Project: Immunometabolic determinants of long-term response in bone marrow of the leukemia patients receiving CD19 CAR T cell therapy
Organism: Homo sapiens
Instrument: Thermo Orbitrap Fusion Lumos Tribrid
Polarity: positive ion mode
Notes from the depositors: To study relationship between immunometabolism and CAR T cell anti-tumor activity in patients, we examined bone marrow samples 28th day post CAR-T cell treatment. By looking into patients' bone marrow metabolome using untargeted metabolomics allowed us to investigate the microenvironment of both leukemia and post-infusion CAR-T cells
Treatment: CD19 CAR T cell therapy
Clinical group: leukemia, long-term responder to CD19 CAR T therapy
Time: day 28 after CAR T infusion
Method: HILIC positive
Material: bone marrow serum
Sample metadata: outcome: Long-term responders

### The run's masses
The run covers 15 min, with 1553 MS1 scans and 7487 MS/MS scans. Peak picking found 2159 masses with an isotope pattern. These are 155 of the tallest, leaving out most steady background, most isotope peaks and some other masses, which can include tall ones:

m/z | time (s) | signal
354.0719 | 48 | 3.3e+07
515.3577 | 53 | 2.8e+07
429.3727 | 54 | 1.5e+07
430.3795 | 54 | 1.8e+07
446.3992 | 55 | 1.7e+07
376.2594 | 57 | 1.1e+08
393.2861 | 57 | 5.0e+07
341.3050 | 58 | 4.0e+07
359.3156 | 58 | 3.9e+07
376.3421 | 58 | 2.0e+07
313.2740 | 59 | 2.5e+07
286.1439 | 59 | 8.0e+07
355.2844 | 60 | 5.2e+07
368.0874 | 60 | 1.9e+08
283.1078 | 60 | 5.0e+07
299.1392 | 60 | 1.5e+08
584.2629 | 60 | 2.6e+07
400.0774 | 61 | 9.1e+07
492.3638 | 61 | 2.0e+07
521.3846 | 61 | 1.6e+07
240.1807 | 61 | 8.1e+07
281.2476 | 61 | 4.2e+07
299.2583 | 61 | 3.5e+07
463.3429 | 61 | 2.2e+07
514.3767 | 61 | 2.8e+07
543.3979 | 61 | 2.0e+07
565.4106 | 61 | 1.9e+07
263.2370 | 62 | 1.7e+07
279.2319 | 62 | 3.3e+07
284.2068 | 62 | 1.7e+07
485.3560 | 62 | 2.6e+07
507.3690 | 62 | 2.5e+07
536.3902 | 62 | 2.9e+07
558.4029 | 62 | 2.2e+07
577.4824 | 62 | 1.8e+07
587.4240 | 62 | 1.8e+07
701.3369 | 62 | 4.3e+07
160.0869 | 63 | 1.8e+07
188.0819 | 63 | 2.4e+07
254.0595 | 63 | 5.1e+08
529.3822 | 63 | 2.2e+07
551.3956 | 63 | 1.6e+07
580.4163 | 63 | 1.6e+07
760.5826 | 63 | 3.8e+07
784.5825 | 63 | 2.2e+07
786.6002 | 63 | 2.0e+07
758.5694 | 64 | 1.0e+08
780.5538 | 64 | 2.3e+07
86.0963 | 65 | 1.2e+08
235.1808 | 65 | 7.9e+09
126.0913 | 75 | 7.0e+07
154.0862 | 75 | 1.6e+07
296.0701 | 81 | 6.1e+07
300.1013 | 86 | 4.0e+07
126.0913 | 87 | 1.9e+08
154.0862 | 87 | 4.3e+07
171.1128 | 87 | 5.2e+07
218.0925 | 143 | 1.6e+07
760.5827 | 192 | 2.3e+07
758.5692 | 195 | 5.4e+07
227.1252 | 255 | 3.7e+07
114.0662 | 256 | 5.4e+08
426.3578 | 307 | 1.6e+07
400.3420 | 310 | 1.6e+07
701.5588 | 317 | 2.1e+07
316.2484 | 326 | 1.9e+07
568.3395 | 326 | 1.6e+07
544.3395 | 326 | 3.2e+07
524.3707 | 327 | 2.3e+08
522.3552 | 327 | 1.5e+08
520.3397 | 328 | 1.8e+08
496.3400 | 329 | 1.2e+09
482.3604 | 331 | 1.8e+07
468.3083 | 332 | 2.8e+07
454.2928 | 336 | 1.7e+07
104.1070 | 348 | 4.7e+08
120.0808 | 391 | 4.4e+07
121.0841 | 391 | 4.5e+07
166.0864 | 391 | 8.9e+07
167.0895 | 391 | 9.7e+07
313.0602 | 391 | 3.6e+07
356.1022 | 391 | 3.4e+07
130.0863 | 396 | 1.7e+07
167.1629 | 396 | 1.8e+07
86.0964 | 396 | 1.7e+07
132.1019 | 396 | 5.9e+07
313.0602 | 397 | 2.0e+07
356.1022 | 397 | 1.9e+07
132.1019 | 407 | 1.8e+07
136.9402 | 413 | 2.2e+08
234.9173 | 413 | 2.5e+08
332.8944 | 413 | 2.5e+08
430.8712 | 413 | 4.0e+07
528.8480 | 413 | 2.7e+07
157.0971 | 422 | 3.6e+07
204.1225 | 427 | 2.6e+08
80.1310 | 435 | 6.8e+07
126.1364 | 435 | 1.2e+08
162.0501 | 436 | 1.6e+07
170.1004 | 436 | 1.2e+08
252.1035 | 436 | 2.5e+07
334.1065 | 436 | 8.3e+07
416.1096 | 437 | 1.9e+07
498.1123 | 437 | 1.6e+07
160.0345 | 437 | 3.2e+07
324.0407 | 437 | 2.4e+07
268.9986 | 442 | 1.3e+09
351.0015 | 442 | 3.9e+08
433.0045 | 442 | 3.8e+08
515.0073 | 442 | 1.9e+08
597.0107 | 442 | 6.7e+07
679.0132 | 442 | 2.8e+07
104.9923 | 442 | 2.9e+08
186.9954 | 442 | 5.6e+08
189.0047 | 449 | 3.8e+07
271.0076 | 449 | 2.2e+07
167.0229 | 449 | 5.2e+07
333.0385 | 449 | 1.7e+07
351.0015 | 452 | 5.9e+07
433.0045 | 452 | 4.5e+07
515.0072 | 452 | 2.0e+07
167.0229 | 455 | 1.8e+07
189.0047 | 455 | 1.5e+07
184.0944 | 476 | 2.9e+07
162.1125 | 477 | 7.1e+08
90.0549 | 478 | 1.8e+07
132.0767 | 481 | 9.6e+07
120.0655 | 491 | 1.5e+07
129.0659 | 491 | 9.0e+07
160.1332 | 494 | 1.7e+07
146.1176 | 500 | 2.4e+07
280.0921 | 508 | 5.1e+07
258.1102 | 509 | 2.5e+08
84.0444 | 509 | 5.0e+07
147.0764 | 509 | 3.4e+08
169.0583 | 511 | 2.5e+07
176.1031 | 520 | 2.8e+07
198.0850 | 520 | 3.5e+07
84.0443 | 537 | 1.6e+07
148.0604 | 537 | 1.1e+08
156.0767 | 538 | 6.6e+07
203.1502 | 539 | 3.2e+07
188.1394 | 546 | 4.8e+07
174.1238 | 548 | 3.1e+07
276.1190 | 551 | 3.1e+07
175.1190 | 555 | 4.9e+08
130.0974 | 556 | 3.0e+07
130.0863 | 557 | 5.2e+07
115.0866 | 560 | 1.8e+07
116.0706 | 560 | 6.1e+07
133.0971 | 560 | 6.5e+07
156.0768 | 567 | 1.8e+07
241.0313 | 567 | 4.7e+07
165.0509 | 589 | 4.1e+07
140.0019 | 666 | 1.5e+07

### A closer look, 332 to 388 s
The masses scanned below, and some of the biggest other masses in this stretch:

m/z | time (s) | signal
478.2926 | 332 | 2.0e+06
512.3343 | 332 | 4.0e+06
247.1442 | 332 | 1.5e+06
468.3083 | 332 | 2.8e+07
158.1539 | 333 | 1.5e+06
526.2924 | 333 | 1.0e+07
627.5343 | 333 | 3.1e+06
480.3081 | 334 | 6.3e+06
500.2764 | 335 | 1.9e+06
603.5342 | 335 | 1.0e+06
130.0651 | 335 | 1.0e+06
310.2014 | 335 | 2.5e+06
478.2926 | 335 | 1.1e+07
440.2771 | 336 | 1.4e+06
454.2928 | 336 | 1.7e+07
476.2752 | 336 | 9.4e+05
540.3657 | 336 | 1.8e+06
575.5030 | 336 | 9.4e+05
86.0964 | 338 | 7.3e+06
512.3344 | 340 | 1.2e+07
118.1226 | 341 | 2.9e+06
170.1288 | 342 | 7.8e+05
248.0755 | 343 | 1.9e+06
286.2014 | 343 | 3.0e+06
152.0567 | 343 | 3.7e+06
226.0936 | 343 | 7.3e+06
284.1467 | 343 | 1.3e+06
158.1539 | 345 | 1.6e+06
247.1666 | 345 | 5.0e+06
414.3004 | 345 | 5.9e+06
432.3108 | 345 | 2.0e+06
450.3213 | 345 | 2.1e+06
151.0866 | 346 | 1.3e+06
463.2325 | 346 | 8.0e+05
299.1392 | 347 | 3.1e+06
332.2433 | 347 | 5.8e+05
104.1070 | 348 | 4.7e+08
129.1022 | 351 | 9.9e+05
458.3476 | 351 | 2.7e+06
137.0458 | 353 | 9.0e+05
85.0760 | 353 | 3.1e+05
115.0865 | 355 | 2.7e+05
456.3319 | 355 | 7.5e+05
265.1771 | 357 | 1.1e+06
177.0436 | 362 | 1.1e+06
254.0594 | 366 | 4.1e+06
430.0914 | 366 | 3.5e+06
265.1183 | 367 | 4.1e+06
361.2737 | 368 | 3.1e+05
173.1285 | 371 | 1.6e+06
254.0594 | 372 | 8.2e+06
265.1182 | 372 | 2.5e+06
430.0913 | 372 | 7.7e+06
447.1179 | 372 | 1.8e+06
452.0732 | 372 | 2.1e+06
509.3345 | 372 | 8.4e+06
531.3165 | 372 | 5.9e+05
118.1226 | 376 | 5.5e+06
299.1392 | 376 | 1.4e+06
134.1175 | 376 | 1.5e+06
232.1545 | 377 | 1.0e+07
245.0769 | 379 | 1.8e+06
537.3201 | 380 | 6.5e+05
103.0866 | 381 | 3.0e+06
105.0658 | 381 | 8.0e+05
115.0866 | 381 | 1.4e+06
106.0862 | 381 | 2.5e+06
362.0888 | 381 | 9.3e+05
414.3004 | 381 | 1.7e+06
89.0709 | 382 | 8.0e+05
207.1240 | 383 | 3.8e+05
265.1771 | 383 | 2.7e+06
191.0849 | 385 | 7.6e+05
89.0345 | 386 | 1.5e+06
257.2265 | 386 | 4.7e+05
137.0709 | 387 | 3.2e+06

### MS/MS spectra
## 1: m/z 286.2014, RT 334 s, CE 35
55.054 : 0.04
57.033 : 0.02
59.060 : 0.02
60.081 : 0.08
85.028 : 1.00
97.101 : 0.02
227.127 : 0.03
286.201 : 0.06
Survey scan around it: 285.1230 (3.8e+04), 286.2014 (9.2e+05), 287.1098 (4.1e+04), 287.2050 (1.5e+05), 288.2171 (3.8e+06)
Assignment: The ion is C15H28NO4+.
Peak formulas, by exact mass: 286.201: C15H28NO4+ (precursor); 85.028: C4H5O2+; 60.081: C3H10N+

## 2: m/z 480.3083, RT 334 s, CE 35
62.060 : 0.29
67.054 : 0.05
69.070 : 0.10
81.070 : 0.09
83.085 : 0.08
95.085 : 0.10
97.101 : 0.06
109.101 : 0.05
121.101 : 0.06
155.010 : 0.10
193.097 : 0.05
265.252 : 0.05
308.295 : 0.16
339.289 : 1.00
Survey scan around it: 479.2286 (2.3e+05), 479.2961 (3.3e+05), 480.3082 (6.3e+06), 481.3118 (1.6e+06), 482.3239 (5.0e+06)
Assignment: [M+H]+ of LPE 18:1, C23H46NO7P (rule-based lipid annotation). Double-bond position and branching are not determined.
Peak formulas, by exact mass: 339.289: C21H39O3+; 308.295: C20H38NO+; 265.252: C18H33O+; 155.010: C3H8O5P+; 121.101: C9H13+; 109.101: C8H13+; 97.101: C7H13+; 95.085: C7H11+; 83.085: C6H11+; 81.070: C6H9+; 69.070: C5H9+; 67.054: C5H7+; 62.060: C2H8NO+

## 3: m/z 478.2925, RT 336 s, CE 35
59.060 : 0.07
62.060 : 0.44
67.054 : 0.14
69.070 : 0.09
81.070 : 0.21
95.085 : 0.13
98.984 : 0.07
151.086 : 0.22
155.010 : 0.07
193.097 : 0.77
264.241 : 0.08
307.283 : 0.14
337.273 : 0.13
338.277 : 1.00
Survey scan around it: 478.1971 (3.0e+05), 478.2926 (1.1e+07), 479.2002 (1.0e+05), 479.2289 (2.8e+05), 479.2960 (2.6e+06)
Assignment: The ion is C23H45NO7P+. This scan alone may not settle the call.

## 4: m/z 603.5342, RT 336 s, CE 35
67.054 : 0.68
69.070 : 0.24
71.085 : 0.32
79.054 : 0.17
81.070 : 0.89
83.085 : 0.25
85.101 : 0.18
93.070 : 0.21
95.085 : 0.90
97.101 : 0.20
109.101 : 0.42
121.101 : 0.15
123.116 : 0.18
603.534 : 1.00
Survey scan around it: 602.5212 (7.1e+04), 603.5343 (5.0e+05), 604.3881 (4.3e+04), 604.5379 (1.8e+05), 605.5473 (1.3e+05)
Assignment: Likely formula C39H72O5 ([M+H-H2O]+, ion C39H71O4+).
Peak formulas, by exact mass: 603.534: C39H71O4+ (precursor); 123.116: C9H15+; 121.101: C9H13+; 109.101: C8H13+; 97.101: C7H13+; 95.085: C7H11+; 93.070: C7H9+; 85.101: C6H13+; 83.085: C6H11+; 81.070: C6H9+; 79.054: C6H7+; 71.085: C5H11+; 69.070: C5H9+; 67.054: C5H7+

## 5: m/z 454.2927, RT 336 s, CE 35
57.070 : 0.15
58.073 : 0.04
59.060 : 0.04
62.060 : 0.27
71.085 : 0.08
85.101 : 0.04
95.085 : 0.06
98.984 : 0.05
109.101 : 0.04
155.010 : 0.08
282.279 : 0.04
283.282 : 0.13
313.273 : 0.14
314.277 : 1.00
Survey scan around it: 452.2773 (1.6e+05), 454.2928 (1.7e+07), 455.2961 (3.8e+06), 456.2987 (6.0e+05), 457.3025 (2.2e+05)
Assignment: The ion is C21H45NO7P+.

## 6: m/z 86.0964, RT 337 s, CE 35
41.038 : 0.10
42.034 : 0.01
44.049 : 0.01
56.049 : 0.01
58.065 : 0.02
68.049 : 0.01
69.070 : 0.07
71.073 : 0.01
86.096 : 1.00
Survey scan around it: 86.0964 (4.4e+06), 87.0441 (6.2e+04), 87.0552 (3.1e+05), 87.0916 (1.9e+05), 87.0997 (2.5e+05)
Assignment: The ion is C5H12N+.
Peak formulas, by exact mass: 86.096: C5H12N+ (precursor); 69.070: C5H9+ (NH3 lost); 58.065: C3H8N+ (C2H4 lost); 56.049: C3H6N+ (C2H6 lost); 44.049: C2H6N+ (C3H6 lost); 42.034: C2H4N+ (C3H8 lost); 41.038: C3H5+ (C2H7N lost)

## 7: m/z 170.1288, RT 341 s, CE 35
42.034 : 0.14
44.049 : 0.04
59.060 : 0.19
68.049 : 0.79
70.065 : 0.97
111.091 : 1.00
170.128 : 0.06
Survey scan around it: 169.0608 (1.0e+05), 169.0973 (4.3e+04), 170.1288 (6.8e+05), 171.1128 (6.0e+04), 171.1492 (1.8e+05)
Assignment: The ion is C8H16N3O+.
Peak formulas, by exact mass: 170.128: C8H16N3O+ (precursor); 111.091: C6H11N2+ (C2H5NO lost); 70.065: C4H8N+; 68.049: C4H6N+; 59.060: C2H7N2+; 44.049: C2H6N+; 42.034: C2H4N+

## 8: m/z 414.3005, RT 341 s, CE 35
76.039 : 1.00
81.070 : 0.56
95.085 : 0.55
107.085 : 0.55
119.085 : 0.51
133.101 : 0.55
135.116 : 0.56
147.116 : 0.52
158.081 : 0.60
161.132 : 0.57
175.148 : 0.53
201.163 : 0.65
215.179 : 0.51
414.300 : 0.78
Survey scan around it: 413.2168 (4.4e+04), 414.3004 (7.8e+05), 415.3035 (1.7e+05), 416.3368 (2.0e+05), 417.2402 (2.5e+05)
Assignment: The ion is C26H40NO3+. Likely class: Steroids and steroid derivatives.
Peak formulas, by exact mass: 414.300: C26H40NO3+ (precursor); 215.179: C16H23+; 201.163: C15H21+; 175.148: C13H19+; 161.132: C12H17+; 158.081: C7H12NO3+; 147.116: C11H15+; 135.116: C10H15+; 133.101: C10H13+; 119.085: C9H11+; 107.085: C8H11+; 95.085: C7H11+; 81.070: C6H9+; 76.039: C2H6NO2+

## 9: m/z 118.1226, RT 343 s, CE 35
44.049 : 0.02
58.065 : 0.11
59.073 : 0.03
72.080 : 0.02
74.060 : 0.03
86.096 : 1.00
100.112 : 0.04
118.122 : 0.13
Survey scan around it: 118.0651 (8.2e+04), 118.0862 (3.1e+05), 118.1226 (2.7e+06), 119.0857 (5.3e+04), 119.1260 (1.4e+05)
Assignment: The ion is C6H16NO+.
Peak formulas, by exact mass: 118.122: C6H16NO+ (precursor); 86.096: C5H12N+ (CH4O lost); 58.065: C3H8N+ (C3H8O lost)

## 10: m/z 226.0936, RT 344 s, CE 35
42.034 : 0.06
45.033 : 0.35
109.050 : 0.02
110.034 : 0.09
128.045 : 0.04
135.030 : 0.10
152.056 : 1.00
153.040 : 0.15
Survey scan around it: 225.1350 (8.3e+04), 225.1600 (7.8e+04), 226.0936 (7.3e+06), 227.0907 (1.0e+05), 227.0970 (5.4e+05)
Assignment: Level 3: C8H11N5O3 | [M+H]+ | Acyclovir or isomer | O=c1[nH]c(N)nc2c1ncn2COCCO. Class: Organoheterocyclic compounds > Imidazopyrimidines.
Peak formulas, by exact mass: 153.040: C5H5N4O2+ (C3H7NO lost); 152.056: C5H6N5O+ (C3H6O2 lost); 135.030: C5H3N4O+ (C3H9NO2 lost); 128.045: C4H6N3O2+ (C4H6N2O lost); 110.034: C4H4N3O+

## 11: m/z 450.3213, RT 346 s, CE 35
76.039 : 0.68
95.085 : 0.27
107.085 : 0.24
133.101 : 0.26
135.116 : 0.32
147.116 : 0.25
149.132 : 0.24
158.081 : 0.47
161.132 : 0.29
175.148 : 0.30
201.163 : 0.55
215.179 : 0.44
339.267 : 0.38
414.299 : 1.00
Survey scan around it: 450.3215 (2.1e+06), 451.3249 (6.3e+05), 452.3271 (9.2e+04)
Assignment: [M+H]+ of Glycoursodeoxycholic acid (C26H43NO5); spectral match. CC(CCC(=O)NCC(=O)O)C1CCC2C3C(O)CC4CC(O)CCC4(C)C3CCC12C Isomers are not excluded.
Peak formulas, by exact mass: 414.299: C26H40NO3+ (2 H2O lost); 339.267: C24H35O+; 215.179: C16H23+; 201.163: C15H21+; 175.148: C13H19+; 161.132: C12H17+; 158.081: C7H12NO3+ (*C(C)CCC(=O)NCC(=O)O); 149.132: C11H17+; 147.116: C11H15+; 135.116: C10H15+; 133.101: C10H13+; 107.085: C8H11+; 95.085: C7H11+; 76.039: C2H6NO2+

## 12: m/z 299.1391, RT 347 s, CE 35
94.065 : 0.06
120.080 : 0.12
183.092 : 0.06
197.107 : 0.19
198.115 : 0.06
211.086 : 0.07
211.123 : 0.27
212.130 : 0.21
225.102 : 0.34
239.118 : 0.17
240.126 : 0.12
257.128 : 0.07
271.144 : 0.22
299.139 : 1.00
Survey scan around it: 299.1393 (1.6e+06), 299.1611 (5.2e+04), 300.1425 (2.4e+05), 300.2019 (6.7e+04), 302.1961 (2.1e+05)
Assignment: The ion is C17H19N2O3+.
Peak formulas, by exact mass: 299.139: C17H19N2O3+ (precursor); 271.144: C16H19N2O2+ (CO lost); 257.128: C15H17N2O2+ (C2H2O lost); 240.126: C15H16N2O+•; 239.118: C15H15N2O+ (C2H4O2 lost); 225.102: C14H13N2O+ (C3H6O2 lost); 212.130: C14H16N2+•; 211.123: C14H15N2+ (C3H4O3 lost); 211.086: C13H11N2O+ (C4H8O2 lost); 198.115: C13H14N2+•; 197.107: C13H13N2+; 183.092: C12H11N2+; 120.080: C8H10N+; 94.065: C6H8N+

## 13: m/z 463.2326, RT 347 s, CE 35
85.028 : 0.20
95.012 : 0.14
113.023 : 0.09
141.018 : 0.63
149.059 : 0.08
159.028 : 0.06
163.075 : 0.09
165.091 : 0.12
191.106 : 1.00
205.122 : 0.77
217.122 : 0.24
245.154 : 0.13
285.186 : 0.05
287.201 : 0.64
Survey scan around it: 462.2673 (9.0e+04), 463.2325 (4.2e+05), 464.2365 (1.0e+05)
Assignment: The ion is C25H35O8+.
Peak formulas, by exact mass: 245.154: C16H21O2+; 217.122: C14H17O2+; 205.122: C13H17O2+; 191.106: C12H15O2+; 165.091: C10H13O2+; 163.075: C10H11O2+; 159.028: C6H7O5+; 149.059: C9H9O2+; 141.018: C6H5O4+; 113.023: C5H5O3+; 95.012: C5H3O2+; 85.028: C4H5O2+

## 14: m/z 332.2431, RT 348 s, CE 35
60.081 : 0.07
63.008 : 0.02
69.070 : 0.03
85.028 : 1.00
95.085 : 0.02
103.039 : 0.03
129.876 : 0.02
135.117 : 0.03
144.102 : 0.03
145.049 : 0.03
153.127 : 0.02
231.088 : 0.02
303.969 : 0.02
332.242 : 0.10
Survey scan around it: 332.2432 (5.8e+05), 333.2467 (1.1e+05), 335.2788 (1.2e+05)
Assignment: [M+H]+ of CAR 10:0;O, C17H33NO5 (rule-based lipid annotation). The places of the oxygens and of any double bond are not determined.
Peak formulas, by exact mass: 332.242: C17H34NO5+ (precursor); 85.028: C4H5O2+; 60.081: C3H10N+

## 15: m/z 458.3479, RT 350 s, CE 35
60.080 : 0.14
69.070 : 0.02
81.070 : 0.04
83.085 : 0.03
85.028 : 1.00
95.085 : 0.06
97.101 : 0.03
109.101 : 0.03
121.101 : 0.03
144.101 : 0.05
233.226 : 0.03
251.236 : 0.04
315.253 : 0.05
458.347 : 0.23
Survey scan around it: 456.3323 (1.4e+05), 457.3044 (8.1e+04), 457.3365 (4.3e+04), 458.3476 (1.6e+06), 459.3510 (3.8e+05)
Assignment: Level 3: CAR 18:1;O2 | C25H47NO6 | [M+H]+. Only the carbons, unsaturation and extra oxygens of the chain are known.
Peak formulas, by exact mass: 458.347: C25H48NO6+ (precursor); 315.253: C18H35O4+; 144.101: C7H14NO2+; 95.085: C7H11+; 85.028: C4H5O2+; 81.070: C6H9+; 60.080: C3H10N+

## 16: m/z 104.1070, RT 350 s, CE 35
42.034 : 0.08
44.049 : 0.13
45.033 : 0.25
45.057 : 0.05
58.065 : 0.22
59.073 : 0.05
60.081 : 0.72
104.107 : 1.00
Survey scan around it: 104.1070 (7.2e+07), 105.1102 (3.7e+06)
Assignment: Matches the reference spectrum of Choline. Formula C5H14NO, ion [M]+, structure C[N+](C)(C)CCO.
Peak formulas, by exact mass: 104.107: C5H14NO+ (precursor); 60.081: C3H10N+ protonated trimethylamine; 58.065: C3H8N+ dimethyliminium; 45.033: C2H5O+ (C3H9N lost); 44.049: C2H6N+ (C3H8O lost); 42.034: C2H4N+

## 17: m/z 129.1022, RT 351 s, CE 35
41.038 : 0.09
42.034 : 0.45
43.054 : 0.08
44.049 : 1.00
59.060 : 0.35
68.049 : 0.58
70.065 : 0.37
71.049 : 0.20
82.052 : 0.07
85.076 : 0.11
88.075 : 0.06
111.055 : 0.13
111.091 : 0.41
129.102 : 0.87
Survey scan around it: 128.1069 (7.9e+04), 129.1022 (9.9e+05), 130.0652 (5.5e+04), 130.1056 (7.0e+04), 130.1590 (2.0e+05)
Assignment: Likely formula C6H12N2O ([M+H]+, ion C6H13N2O+).
Structure candidates for C6H12N2O [M+H]+, most likely first: CC1=NC(C)CC(O)N1 (in silico) 0.10; N-ethenyl-2-hydroxy-N'-methylpropanimidamide, C=CNC(=NC)C(C)O 0.04; other 0.86
Peak formulas, by exact mass: 129.102: C6H13N2O+ (precursor); 111.091: C6H11N2+ (H2O lost); 88.075: C4H10NO+ (C2H3N lost); 85.076: C4H9N2+ (C2H4O lost); 71.049: C4H7O+ (C2H6N2 lost); 70.065: C4H8N+ (C2H5NO lost); 68.049: C4H6N+ (C2H7NO lost); 59.060: C2H7N2+ (C4H6O lost); 44.049: C2H6N+ (C4H7NO lost); 43.054: C3H7+ (C3H6N2O lost); 42.034: C2H4N+ (C4H9NO lost); 41.038: C3H5+ (C3H8N2O lost)

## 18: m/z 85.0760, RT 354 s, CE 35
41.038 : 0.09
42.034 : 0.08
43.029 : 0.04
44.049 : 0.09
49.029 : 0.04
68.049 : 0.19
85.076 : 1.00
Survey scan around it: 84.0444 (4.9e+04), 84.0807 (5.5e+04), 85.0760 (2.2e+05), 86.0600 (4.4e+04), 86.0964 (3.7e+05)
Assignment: The ion is C4H9N2+.
Peak formulas, by exact mass: 85.076: C4H9N2+ (precursor); 68.049: C4H6N+ (NH3 lost); 44.049: C2H6N+ (C2H3N lost); 42.034: C2H4N+ (C2H5N lost); 41.038: C3H5+ (CH4N2 lost)

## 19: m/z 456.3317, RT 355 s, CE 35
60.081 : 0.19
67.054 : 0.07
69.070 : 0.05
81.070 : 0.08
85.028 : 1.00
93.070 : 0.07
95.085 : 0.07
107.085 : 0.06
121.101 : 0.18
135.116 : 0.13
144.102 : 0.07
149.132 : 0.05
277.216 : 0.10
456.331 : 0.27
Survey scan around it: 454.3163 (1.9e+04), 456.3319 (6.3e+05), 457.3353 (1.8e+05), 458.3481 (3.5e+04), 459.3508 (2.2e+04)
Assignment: Fragments are those of a acylcarnitine. Mass fits CAR 18:2;O2, C25H45NO6, as [M+H]+.
Peak formulas, by exact mass: 456.331: C25H46NO6+ (precursor); 277.216: C18H29O2+; 149.132: C11H17+; 144.102: C7H14NO2+; 135.116: C10H15+; 121.101: C9H13+; 107.085: C8H11+; 95.085: C7H11+; 93.070: C7H9+; 85.028: C4H5O2+; 81.070: C6H9+; 69.070: C5H9+; 67.054: C5H7+; 60.081: C3H10N+

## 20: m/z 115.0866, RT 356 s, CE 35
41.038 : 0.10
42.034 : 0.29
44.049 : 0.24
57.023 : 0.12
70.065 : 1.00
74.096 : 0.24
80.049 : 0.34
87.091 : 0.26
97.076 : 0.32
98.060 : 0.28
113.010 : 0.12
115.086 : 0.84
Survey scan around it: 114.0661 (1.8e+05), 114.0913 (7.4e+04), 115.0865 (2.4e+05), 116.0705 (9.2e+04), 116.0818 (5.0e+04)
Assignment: Likely formula C5H10N2O ([M+H]+, ion C5H11N2O+).
Peak formulas, by exact mass: 115.086: C5H11N2O+ (precursor); 98.060: C5H8NO+ (NH3 lost); 97.076: C5H9N2+ (H2O lost); 87.091: C4H11N2+ (CO lost); 80.049: C5H6N+ (H2O + NH3 lost); 70.065: C4H8N+ (CH3NO lost); 44.049: C2H6N+ (C3H5NO lost); 42.034: C2H4N+ (C3H7NO lost); 41.038: C3H5+ (C2H6N2O lost)

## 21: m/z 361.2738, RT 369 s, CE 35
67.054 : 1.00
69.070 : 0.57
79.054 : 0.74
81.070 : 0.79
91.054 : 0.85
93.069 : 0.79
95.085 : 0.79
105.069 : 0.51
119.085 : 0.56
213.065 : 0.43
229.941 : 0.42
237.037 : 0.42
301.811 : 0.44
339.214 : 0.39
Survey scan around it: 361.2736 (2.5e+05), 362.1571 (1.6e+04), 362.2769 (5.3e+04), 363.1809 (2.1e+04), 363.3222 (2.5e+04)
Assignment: The ion is C23H37O3+.
Peak formulas, by exact mass: 119.085: C9H11+; 105.069: C8H9+; 95.085: C7H11+; 93.069: C7H9+; 91.054: C7H7+; 81.070: C6H9+; 79.054: C6H7+; 69.070: C5H9+; 67.054: C5H7+

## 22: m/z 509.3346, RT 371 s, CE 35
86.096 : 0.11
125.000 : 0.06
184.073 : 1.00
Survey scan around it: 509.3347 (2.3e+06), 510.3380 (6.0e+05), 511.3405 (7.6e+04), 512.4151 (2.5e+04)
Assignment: The ion is C24H50N2O7P+.
Structure candidates for C24H49N2O7P [M+H]+, most likely first: CCCCCCCCCCCCCCCC(=O)NC(COP(=O)([O-])OCC[N+](C)(C)C)C(=O)O 0.14; other 0.86
Peak formulas, by exact mass: 184.073: C5H15NO4P+; 125.000: C2H6O4P+; 86.096: C5H12N+

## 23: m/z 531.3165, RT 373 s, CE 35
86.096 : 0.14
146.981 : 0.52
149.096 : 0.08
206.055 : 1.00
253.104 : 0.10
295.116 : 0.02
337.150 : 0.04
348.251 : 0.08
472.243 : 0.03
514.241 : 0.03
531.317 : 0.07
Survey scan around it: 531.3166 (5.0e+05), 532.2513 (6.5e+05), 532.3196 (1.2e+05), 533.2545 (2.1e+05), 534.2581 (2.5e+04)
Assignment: Tentatively CCCCCCCCCCCCCCCC(=O)NC(COP(=O)([O-])OCC[N+](C)(C)C)C(=O)O or a related isomer (C24H49N2O7P, [M+Na]+).
Peak formulas, by exact mass: 531.317: C24H49N2NaO7P+ (precursor); 337.150: C11H27N2NaO6P+; 206.055: C5H14NNaO4P+; 149.096: C10H13O+; 146.981: C2H5NaO4P+; 86.096: C5H12N+

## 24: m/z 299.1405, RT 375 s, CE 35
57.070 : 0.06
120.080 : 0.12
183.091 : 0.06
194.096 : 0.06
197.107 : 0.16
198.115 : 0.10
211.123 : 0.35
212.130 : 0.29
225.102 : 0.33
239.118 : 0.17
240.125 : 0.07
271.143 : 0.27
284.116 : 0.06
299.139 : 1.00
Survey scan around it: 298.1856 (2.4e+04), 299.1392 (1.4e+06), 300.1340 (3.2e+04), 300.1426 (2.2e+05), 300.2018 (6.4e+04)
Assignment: Neutral losses: C2H4O2 to 239.118. By mass alone: 120.080 C8H10N+, 57.070 C4H9+. Often a marker: 120.080 (phenylalanine immonium); isomers are possible.

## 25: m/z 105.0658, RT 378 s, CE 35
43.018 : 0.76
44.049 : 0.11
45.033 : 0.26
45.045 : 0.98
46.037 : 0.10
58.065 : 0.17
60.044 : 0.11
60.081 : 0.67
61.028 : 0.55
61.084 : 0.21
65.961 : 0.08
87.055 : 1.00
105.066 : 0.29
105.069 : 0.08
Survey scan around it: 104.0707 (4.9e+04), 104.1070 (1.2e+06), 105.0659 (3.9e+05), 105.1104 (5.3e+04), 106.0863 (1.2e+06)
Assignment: Likely formula C3H8N2O2 ([M+H]+, ion C3H9N2O2+).
Structure candidates for C3H8N2O2 [M+H]+, most likely first: 3-hydrazinylpropanoic acid, NNCCC(=O)O 0.07; CN=NC(C)(O)O (in silico) 0.07; other 0.86
Peak formulas, by exact mass: 105.066: C3H9N2O2+ (precursor); 87.055: C3H7N2O+ (H2O lost); 61.028: C2H5O2+ (CH4N2 lost); 60.044: C2H6NO+ (CH3NO lost); 45.033: C2H5O+ (CH4N2O lost); 44.049: C2H6N+ (CH3NO2 lost); 43.018: C2H3O+ (CH6N2O lost)

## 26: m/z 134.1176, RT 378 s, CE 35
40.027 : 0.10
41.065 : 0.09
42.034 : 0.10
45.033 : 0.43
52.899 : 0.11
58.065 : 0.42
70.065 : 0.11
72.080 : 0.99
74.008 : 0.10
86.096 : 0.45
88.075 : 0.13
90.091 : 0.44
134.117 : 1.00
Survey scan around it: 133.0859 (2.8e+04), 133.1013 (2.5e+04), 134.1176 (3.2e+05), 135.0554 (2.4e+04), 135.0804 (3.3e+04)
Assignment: The ion is C6H16NO2+. Likely class: Organonitrogen compounds.
Structure candidates, most likely first: bis(2-hydroxyethyl)-dimethylazanium, C[N+](C)(CCO)CCO as [M]+ 0.25; diethyl-hydroxy-(2-hydroxyethyl)azanium, CC[N+](O)(CC)CCO as [M]+ 0.11; Ethyl diethanolamine, CCN(CCO)CCO as [M]+ 0.04; other 0.60
Peak formulas, by exact mass: 134.117: C6H16NO2+ (precursor); 90.091: C4H12NO+ (C2H4O lost); 88.075: C4H10NO+ (C2H6O lost); 86.096: C5H12N+ (CH4O2 lost); 72.080: C4H10N+ (C2H6O2 lost); 70.065: C4H8N+; 58.065: C3H8N+ (C3H8O2 lost); 45.033: C2H5O+ (C4H11NO lost); 42.034: C2H4N+

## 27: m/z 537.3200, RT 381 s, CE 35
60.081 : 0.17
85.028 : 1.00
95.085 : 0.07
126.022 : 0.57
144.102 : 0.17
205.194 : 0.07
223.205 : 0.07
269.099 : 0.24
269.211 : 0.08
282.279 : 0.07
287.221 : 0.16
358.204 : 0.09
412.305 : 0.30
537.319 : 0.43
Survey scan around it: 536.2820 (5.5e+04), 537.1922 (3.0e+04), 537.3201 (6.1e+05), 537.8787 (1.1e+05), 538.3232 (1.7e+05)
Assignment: Likely formula C25H48N2O8S ([M+H]+, ion C25H49N2O8S+).
Structure candidates for C25H48N2O8S [M+H]+, most likely first: C[N+](C)(C)CC(CC(=O)[O-])OC(=O)CCCCCCCCCCCCCCC(=O)NCCS(=O)(=O)O (in silico) 0.21; other 0.79
Peak formulas, by exact mass: 537.319: C25H49N2O8S+ (precursor); 412.305: C23H42NO5+; 358.204: C18H32NO4S+; 287.221: C16H31O4+; 282.279: C18H36NO+; 269.211: C16H29O3+; 269.099: C17H17OS+; 223.205: C15H27O+; 205.194: C15H25+; 144.102: C7H14NO2+; 126.022: C2H8NO3S+; 95.085: C7H11+; 85.028: C4H5O2+; 60.081: C3H10N+

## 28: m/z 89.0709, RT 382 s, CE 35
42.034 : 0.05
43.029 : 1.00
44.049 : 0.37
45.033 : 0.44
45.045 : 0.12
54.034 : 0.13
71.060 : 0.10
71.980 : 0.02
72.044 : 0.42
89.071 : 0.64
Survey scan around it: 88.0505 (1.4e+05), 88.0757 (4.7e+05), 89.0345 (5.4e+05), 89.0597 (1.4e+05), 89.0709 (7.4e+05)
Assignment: Likely formula C3H8N2O ([M+H]+, ion C3H9N2O+).
Structure candidates for C3H8N2O [M+H]+, most likely first: 2-hydroxypropanimidamide, CC(O)C(=N)N 0.22; alaninamide, CC(N)C(N)=O 0.04; other 0.74
Peak formulas, by exact mass: 89.071: C3H9N2O+ (precursor); 72.044: C3H6NO+ (NH3 lost); 71.060: C3H7N2+ (H2O lost); 54.034: C3H4N+ (H2O + NH3 lost); 45.033: C2H5O+ (CH4N2 lost); 44.049: C2H6N+ (CH3NO lost); 42.034: C2H4N+ (CH5NO lost)

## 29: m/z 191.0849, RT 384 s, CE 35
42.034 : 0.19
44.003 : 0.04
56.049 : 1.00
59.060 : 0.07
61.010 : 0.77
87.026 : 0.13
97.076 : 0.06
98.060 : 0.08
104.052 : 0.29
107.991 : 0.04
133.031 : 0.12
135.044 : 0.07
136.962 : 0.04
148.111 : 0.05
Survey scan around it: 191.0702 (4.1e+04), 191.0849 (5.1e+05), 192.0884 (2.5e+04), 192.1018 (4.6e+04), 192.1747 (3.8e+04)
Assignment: Likely formula C7H14N2O2S ([M+H]+, ion C7H15N2O2S+). Likely class: Carboxylic acids and derivatives.
Structure candidates for C7H14N2O2S [M+H]+, most likely first: 2-(1-aminoethylideneamino)-4-methylsulfanylbutanoic acid, CSCCC(N=C(C)N)C(=O)O 0.38; other 0.62
Peak formulas, by exact mass: 133.031: C5H9O2S+ (C2H6N2 lost); 104.052: C4H10NS+ (C3H5NO2 lost); 98.060: C5H8NO+ (C2H7NOS lost); 97.076: C5H9N2+ (C2H6O2S lost); 87.026: C4H7S+; 61.010: C2H5S+; 59.060: C2H7N2+; 56.049: C3H6N+; 42.034: C2H4N+

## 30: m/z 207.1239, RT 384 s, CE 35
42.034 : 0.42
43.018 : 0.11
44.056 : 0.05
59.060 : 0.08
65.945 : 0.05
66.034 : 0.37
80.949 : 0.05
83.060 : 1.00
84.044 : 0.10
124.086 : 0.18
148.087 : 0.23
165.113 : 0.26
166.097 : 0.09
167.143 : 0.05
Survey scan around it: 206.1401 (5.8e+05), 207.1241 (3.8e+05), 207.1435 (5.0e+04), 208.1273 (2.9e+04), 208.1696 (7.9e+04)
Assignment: The ion is C10H15N4O+.
Peak formulas, by exact mass: 166.097: C8H12N3O+ (C2H3N lost); 165.113: C8H13N4+ (C2H2O lost); 148.087: C8H10N3+ (C2H5NO lost); 124.086: C6H10N3+ (C4H5NO lost); 84.044: C4H6NO+; 83.060: C4H7N2+; 66.034: C4H4N+; 59.060: C2H7N2+; 43.018: C2H3O+; 42.034: C2H4N+

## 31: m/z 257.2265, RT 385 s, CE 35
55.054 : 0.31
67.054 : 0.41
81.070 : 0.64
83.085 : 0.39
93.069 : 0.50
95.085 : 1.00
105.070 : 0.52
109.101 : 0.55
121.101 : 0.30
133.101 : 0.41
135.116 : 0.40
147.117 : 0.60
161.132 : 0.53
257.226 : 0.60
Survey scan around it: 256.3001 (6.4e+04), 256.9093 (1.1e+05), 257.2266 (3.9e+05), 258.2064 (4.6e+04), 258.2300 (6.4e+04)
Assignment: The ion is C19H29+.
Structure candidates, most likely first: Androstane-3,17-diol, CC12CCC3C(CCC4CC(O)CCC43C)C1CCC2O as [M+H-2H2O]+ 0.16; CC12CCCC1C1CC=C3CC(O)CCC3(C)C1CC2 as [M+H-H2O]+ 0.09; CC12CCCC=C1CCC1C2CCC2(C)C(O)CCC12 as [M+H-H2O]+ 0.09; other 0.66
Peak formulas, by exact mass: 257.226: C19H29+ (precursor); 161.132: C12H17+ (C7H12 lost); 147.117: C11H15+; 135.116: C10H15+; 133.101: C10H13+; 121.101: C9H13+; 109.101: C8H13+; 105.070: C8H9+; 95.085: C7H11+; 93.069: C7H9+; 83.085: C6H11+; 81.070: C6H9+; 67.054: C5H7+; 55.054: C4H7+

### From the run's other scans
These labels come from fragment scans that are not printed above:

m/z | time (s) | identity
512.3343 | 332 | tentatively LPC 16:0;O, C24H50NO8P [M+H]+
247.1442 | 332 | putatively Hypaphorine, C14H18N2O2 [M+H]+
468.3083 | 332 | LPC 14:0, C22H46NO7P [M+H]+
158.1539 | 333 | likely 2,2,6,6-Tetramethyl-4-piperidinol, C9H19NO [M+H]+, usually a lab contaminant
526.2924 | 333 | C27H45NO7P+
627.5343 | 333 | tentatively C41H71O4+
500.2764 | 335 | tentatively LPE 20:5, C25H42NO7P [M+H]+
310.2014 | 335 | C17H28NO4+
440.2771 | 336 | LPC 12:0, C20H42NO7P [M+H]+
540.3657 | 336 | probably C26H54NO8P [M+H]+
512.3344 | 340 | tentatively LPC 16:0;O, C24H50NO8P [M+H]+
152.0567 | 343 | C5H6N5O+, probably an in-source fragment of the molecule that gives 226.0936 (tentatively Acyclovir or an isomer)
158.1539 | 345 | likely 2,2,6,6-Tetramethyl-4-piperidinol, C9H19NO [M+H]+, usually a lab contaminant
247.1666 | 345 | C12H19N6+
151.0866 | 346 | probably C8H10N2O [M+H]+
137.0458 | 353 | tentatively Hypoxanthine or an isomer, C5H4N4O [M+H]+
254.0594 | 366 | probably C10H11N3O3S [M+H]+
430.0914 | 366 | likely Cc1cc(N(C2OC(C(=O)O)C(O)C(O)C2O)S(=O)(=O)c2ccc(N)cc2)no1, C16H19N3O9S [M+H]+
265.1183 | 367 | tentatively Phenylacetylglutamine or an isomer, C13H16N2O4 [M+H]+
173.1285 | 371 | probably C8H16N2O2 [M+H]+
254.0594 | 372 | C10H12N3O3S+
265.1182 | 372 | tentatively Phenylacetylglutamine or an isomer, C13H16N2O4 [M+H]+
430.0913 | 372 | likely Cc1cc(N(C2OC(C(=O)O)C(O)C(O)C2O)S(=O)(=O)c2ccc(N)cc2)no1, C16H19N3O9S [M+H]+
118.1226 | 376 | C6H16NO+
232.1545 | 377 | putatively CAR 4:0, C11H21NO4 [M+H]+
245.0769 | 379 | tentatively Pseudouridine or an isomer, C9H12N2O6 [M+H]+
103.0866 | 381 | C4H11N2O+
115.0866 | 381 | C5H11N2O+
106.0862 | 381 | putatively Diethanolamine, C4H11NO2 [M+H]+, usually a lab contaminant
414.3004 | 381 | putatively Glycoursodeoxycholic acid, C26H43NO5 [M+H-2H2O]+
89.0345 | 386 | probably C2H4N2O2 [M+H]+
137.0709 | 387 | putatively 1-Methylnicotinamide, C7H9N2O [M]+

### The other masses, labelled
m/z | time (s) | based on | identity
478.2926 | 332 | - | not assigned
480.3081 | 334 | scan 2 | LPE 18:1, C23H46NO7P [M+H]+
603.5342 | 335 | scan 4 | probably C39H72O5 [M+H-H2O]+
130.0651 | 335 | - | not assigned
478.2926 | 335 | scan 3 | probably C23H45NO7P+
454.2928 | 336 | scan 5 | probably C21H45NO7P+
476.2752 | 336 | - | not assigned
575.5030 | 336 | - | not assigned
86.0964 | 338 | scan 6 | C5H12N+
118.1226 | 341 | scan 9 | C6H16NO+
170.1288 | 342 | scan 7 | C8H16N3O+
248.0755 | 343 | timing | probably [M+Na]+ of the molecule that gives 226.0936 (tentatively Acyclovir or an isomer)
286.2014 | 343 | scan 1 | C15H28NO4+
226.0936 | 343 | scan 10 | tentatively Acyclovir or an isomer, C8H11N5O3 [M+H]+
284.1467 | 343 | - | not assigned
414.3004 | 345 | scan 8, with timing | probably [M+H-2H2O]+ of the molecule that gives 450.3213 (putatively Glycoursodeoxycholic acid)
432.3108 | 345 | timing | probably [M+H-H2O]+ of the molecule that gives 450.3213 (putatively Glycoursodeoxycholic acid)
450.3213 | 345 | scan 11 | putatively Glycoursodeoxycholic acid, C26H43NO5 [M+H]+
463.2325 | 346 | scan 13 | C25H35O8+
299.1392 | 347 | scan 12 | C17H19N2O3+
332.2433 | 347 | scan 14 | CAR 10:0;O, C17H33NO5 [M+H]+
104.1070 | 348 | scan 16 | putatively Choline, C5H14NO [M]+
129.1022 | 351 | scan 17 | probably C6H12N2O [M+H]+
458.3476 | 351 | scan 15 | CAR 18:1;O2, C25H47NO6 [M+H]+
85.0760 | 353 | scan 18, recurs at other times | C4H9N2+ (perhaps background, or a peak's tail)
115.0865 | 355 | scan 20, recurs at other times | probably C5H10N2O [M+H]+ (perhaps background, or a peak's tail)
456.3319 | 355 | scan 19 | CAR 18:2;O2, C25H45NO6 [M+H]+
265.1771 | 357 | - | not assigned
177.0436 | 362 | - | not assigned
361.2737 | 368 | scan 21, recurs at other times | C23H37O3+ (perhaps background, or a peak's tail)
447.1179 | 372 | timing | probably [M+NH4]+ of the molecule that gives 430.0913 (C16H19N3O9S)
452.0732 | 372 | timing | probably [M+Na]+ of the molecule that gives 430.0913 (C16H19N3O9S)
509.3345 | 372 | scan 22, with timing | probably [M+H]+ of the molecule that gives 531.3165 (C24H49N2O7P)
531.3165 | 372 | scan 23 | tentatively CCCCCCCCCCCCCCCC(=O)NC(COP(=O)([O-])OCC[N+](C)(C)C)C(=O)O or an isomer, C24H49N2O7P [M+Na]+
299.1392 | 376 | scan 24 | not assigned
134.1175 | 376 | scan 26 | C6H16NO2+
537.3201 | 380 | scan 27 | probably C25H48N2O8S [M+H]+
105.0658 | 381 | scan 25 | probably C3H8N2O2 [M+H]+
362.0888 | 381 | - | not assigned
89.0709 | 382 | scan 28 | probably C3H8N2O [M+H]+
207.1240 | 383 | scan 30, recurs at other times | C10H15N4O+ (perhaps background, or a peak's tail)
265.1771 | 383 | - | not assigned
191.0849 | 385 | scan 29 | probably C7H14N2O2S [M+H]+
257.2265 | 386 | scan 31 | C19H29+

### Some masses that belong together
- At 343 s, 3 masses probably come from one molecule, tentatively Acyclovir or an isomer (C8H11N5O3): 226.0936 [M+H]+, 248.0755 [M+Na]+ and 152.0567 fragment.
- At 345 s, 3 masses probably come from one molecule, putatively Glycoursodeoxycholic acid (C26H43NO5): 450.3213 [M+H]+, 432.3108 [M+H-H2O]+ and 414.3004 [M+H-2H2O]+.
- At 372 s, 3 masses probably come from one molecule, likely Cc1cc(N(C2OC(C(=O)O)C(O)C(O)C2O)S(=O)(=O)c2ccc(N)cc2)no1 (C16H19N3O9S): 430.0913 [M+H]+, 452.0732 [M+Na]+ and 447.1179 [M+NH4]+.
- At 372 s, 2 masses probably come from one molecule, tentatively CCCCCCCCCCCCCCCC(=O)NC(COP(=O)([O-])OCC[N+](C)(C)C)C(=O)O or an isomer (C24H49N2O7P): 531.3165 [M+Na]+ and 509.3345 [M+H]+.